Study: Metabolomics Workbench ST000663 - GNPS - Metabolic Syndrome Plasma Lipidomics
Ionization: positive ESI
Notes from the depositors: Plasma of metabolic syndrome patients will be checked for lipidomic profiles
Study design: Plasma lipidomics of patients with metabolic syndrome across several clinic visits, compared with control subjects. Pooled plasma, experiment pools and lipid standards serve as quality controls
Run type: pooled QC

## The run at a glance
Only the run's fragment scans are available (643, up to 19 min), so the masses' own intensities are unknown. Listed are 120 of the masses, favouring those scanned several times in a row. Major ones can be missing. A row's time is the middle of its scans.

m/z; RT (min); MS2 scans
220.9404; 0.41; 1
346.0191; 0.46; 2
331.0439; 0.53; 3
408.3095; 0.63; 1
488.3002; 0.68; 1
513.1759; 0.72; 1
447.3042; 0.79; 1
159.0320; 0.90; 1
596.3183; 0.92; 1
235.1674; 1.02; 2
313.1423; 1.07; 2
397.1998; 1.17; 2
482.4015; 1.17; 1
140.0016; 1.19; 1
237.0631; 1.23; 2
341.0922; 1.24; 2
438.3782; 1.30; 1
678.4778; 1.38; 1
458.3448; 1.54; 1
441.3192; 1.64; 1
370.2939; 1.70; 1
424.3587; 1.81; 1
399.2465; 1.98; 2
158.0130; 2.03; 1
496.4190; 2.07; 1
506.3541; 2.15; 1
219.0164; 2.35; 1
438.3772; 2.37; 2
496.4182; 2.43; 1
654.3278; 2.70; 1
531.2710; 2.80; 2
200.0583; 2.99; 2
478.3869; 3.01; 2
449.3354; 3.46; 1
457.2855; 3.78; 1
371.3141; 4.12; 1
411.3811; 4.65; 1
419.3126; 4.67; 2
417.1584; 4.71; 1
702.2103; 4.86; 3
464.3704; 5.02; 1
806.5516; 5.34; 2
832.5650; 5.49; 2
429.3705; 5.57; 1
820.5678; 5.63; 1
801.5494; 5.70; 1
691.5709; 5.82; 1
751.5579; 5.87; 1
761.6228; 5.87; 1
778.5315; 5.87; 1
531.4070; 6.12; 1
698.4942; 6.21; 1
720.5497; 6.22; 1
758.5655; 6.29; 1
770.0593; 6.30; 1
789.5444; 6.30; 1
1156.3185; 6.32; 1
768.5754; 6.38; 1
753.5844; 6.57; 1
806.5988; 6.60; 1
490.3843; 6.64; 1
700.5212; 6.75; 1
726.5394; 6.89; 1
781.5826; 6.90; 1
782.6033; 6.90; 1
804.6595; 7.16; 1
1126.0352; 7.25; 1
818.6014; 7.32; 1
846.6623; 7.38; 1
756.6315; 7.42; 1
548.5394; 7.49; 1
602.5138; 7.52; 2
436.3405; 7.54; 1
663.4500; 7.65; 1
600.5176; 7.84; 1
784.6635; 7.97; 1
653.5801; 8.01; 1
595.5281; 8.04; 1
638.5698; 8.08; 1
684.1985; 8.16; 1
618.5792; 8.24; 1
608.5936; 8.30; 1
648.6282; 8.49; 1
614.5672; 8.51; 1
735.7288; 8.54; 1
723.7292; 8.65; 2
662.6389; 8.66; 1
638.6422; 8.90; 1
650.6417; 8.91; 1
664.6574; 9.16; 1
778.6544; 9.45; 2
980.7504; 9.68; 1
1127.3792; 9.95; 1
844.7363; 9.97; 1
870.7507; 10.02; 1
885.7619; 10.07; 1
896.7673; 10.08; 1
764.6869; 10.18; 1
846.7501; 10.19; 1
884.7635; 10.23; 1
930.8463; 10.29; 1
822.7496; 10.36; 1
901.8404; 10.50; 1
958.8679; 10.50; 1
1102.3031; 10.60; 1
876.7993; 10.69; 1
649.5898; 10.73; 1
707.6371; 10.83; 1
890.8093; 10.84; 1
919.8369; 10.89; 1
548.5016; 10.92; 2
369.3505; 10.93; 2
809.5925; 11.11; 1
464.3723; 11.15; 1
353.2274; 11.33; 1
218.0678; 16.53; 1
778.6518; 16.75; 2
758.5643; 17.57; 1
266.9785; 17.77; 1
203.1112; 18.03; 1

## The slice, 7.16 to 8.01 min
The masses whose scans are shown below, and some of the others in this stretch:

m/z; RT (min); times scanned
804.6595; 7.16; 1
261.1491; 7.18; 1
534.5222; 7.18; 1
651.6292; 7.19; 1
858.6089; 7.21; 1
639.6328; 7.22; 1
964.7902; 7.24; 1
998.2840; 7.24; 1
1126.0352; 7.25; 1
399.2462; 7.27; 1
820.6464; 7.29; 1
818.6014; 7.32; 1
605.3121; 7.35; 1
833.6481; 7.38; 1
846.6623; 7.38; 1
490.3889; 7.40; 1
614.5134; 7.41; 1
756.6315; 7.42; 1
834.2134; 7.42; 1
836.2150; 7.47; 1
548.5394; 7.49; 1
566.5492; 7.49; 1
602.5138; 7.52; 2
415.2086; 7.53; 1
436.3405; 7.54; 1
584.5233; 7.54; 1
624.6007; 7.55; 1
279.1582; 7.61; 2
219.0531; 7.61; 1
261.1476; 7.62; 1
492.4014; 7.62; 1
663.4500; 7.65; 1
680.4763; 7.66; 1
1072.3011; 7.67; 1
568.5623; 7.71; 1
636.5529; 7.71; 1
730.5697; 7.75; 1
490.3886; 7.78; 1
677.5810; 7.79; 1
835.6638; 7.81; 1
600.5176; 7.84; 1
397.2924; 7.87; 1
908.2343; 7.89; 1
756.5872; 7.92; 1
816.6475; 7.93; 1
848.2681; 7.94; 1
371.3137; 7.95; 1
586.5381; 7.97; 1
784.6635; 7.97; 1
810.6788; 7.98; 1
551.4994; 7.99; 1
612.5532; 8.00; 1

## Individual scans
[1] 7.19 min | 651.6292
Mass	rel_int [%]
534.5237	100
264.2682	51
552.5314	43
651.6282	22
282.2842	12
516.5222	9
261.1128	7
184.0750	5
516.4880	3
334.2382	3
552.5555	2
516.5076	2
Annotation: Likely inorganic or metal-containing ion.

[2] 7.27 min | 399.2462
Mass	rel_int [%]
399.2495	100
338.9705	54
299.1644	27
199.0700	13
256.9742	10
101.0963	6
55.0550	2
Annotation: Assigned product ions: 101.0963 C6H13O+, 55.0550 C4H7+. Tentative composition C18H40O7P+.

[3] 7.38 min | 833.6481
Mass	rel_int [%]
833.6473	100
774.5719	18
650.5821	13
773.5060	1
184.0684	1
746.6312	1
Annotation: [M+Na]+ of SM 42:3;O2, C47H91N2O6P.

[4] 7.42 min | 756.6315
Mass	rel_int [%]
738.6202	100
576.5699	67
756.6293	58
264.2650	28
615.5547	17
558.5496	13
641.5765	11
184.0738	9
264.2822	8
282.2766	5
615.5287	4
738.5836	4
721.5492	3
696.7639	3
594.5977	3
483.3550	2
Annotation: Ion C44H86NO8+, likely [M+H]+ of C44H85NO8; structure open. Class: Sphingolipids.

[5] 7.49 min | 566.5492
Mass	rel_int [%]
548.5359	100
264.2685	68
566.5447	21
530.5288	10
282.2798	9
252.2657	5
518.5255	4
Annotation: Level 3: Cer 18:1;O2/18:0 | C36H71NO3 | [M+H]+. Double-bond positions are not determined.

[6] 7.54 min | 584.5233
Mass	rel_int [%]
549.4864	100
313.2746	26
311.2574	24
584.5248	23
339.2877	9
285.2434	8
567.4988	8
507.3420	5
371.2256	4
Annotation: Fragments are those of a diacylglycerol. Mass fits DG 32:1, C35H66O5, as [M+NH4]+. Only the total of carbons and double bonds is known.

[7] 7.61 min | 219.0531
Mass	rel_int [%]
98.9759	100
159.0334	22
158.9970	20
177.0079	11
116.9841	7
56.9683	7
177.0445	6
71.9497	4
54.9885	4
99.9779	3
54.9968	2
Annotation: Likely metal adduct ion.

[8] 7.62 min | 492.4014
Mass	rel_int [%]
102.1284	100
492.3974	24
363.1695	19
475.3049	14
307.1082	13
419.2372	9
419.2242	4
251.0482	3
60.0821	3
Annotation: Low-mass fragments fit 102.1284 C6H16N+. Candidate ion formulas, none certain: C30H54NO4+ 0.32. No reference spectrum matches.

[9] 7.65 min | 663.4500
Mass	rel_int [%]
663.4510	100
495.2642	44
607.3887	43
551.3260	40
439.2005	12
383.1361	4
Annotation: Peaks explained: 607.3887 C38H56O4P+, 551.3260 C34H48O4P+, 495.2642 C30H40O4P+, 439.2005 C26H32O4P+. C42H63O4P, seen as [M+H]+. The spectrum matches Tris(2,4-di-tert-butylphenyl)phosphate, CC(C)(C)c1ccc(OP(=O)(Oc2ccc(C(C)(C)C)cc2C(C)(C)C)Oc2ccc(C(C)(C)C)cc2C(C)(C)C)c(C(C)(C)C)c1 (MSI level 2). (Organic acids and derivatives > Organic phosphoric acids and derivatives)

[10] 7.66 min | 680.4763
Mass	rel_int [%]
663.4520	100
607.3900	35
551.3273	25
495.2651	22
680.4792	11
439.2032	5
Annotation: Elutes with scan 9, and together they fit one molecule, C42H63O4P, as [M+H]+ there and [M+NH4]+ here. Neutral losses: NH3 to 663.4520. [M+NH4]+ of C42H63O4P; probably Tris(2,4-di-tert-butylphenyl)phosphate, CC(C)(C)c1ccc(OP(=O)(Oc2ccc(C(C)(C)C)cc2C(C)(C)C)Oc2ccc(C(C)(C)C)cc2C(C)(C)C)c(C(C)(C)C)c1 or a near isomer. Class: Organic phosphoric acids and derivatives.
Candidates for C42H63O4P [M+NH4]+, with the chance of each:
Tris(2,4-di-tert-butylphenyl)phosphate, CC(C)(C)c1ccc(OP(=O)(Oc2ccc(C(C)(C)C)cc2C(C)(C)C)Oc2ccc(C(C)(C)C)cc2C(C)(C)C)c(C(C)(C)C)c1, p=39%
tris(3,5-ditert-butylphenyl) phosphate, CC(C)(C)c1cc(OP(=O)(Oc2cc(C(C)(C)C)cc(C(C)(C)C)c2)Oc2cc(C(C)(C)C)cc(C(C)(C)C)c2)cc(C(C)(C)C)c1, p=4%
something else, p=57%

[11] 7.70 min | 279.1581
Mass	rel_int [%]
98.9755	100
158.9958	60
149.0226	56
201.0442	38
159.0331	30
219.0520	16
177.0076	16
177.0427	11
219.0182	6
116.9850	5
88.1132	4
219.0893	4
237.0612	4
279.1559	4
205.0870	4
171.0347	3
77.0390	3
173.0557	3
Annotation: Likely calcium adduct ion: CaC10H27N2O4+.

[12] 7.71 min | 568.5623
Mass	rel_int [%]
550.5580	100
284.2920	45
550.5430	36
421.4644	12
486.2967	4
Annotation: Ion C36H74NO3+, likely [M+H]+ of C36H73NO3; structure open.

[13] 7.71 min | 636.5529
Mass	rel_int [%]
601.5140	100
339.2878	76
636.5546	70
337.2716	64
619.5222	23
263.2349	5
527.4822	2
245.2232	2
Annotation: DG 18:1_18:2, C39H70O5, [M+NH4]+; diacylglycerol by its class-specific fragments. Double-bond positions are not determined.

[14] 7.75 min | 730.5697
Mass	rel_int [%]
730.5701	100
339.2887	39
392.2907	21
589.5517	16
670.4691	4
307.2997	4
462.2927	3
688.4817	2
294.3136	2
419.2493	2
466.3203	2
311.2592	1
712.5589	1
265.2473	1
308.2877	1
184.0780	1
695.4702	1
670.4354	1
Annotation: Neutral losses: C2H8NO4P to 589.5517. Assigned product ions: 589.5517 C39H73O3+, 392.2907 C20H43NO4P+, 339.2887 C21H39O3+, 307.2997 C21H39O+, 294.3136 C20H40N+. Tentatively the lipid PE O-36:2 (C41H80NO7P, [M+H]+).

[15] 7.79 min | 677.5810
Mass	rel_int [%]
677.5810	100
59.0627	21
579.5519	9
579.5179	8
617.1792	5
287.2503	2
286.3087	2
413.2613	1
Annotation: Tentative composition C41H77N2O5+. Another ion of the same compound would help confirm this.

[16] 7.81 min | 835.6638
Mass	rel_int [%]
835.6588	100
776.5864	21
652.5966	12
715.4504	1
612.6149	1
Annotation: Probably SM 42:2;O2, C47H93N2O6P, as [M+Na]+.

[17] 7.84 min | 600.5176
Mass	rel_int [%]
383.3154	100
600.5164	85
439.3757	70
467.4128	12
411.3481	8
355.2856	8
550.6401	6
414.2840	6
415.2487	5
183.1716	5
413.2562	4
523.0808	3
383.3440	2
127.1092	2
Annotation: triacylglycerol; TG 32:0; C35H66O6; [M+NH4]+.

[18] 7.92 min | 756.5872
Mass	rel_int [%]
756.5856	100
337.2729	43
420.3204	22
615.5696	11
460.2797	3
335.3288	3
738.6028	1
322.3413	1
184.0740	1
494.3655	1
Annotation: Ion C43H83NO7P+, likely [M+H]+ of C43H82NO7P; structure open. Class: Glycerophospholipids.

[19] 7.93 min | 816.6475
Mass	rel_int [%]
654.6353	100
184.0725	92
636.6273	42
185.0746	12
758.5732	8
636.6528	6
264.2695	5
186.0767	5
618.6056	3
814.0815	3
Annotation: phosphatidylcholine; PC 38:1; C46H90NO8P; [M+H]+.

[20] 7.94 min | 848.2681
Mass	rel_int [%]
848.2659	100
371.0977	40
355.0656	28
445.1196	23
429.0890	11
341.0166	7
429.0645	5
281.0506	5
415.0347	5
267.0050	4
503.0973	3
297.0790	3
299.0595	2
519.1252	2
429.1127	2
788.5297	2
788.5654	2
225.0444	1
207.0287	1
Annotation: Likely siloxane background ion.

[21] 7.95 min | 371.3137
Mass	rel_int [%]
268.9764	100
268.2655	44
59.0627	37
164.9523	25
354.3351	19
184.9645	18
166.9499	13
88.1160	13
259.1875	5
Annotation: Tentative composition C22H43O4+. The call may need more than this one scan. Some main peaks are unassigned, so the spectrum may be mixed.

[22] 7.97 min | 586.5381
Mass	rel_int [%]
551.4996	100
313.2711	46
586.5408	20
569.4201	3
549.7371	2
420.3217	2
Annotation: Fragments are those of a diacylglycerol. Mass fits DG 16:0_16:0, C35H68O5, as [M+NH4]+. Branching and the place of the chain on the backbone are not determined.

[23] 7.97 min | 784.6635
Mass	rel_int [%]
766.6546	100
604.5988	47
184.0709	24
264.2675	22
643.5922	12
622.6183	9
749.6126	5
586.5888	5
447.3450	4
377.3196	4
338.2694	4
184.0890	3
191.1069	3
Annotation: Ion C46H90NO8+, likely [M+H]+ of C46H89NO8; structure open. Class: Sphingolipids.

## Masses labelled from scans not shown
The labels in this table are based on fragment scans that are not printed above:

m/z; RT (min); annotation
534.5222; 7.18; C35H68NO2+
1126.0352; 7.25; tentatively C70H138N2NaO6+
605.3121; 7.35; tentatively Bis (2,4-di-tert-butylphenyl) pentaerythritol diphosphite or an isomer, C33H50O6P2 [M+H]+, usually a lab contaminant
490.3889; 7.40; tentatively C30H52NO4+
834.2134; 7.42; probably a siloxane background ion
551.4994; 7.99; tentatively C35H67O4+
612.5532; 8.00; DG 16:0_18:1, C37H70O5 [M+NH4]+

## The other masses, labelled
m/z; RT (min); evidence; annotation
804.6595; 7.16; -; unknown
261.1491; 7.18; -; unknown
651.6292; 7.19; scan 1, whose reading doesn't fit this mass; unknown
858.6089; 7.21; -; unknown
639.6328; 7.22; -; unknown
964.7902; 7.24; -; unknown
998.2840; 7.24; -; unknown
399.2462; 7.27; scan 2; tentatively C18H40O7P+
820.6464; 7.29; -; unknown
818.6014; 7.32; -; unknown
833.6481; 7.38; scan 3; SM 42:3;O2, C47H91N2O6P [M+Na]+
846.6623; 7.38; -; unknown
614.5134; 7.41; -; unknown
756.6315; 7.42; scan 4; probably C44H85NO8 [M+H]+
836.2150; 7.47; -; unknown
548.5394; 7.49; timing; probably [M+H-H2O]+ of the molecule that gives 566.5492 (Cer 18:1;O2/18:0)
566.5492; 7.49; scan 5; Cer 18:1;O2/18:0, C36H71NO3 [M+H]+
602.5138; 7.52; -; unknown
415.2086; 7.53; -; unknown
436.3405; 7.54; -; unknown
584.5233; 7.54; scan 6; DG 32:1, C35H66O5 [M+NH4]+
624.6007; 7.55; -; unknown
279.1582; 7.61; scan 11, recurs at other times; probably a calcium adduct ion (perhaps background, or a peak's tail)
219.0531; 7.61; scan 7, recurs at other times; probably a metal adduct ion (perhaps background, or a peak's tail)
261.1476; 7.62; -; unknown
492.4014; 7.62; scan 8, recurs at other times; unknown (perhaps background, or a peak's tail)
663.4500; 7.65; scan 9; putatively Tris(2,4-di-tert-butylphenyl)phosphate, C42H63O4P [M+H]+, usually a lab contaminant
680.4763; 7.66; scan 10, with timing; probably [M+NH4]+ of the molecule that gives 663.4500 (putatively Tris(2,4-di-tert-butylphenyl)phosphate), usually a lab contaminant
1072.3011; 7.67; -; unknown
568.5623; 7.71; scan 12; probably C36H73NO3 [M+H]+
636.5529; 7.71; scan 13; DG 18:1_18:2, C39H70O5 [M+NH4]+
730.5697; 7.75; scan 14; tentatively PE O-36:2, C41H80NO7P [M+H]+
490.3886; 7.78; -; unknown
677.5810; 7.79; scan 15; tentatively C41H77N2O5+
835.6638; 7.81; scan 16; likely SM 42:2;O2, C47H93N2O6P [M+Na]+
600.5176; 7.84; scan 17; TG 32:0, C35H66O6 [M+NH4]+
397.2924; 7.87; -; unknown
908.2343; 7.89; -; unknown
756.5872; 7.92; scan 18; probably C43H82NO7P [M+H]+
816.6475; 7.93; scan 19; PC 38:1, C46H90NO8P [M+H]+
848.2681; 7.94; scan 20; probably a siloxane background ion
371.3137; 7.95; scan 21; tentatively C22H43O4+ (the spectrum may be mixed)
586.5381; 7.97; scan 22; DG 16:0_16:0, C35H68O5 [M+NH4]+
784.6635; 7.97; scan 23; probably C46H89NO8 [M+H]+
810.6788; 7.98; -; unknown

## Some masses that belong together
- At 7.49 min, 2 masses probably come from one molecule, Cer 18:1;O2/18:0 (C36H71NO3): 566.5492 [M+H]+ and 548.5394 [M+H-H2O]+.
- At 7.65 min, 2 masses probably come from one molecule, putatively Tris(2,4-di-tert-butylphenyl)phosphate (C42H63O4P), usually a lab contaminant: 663.4500 [M+H]+ and 680.4763 [M+NH4]+.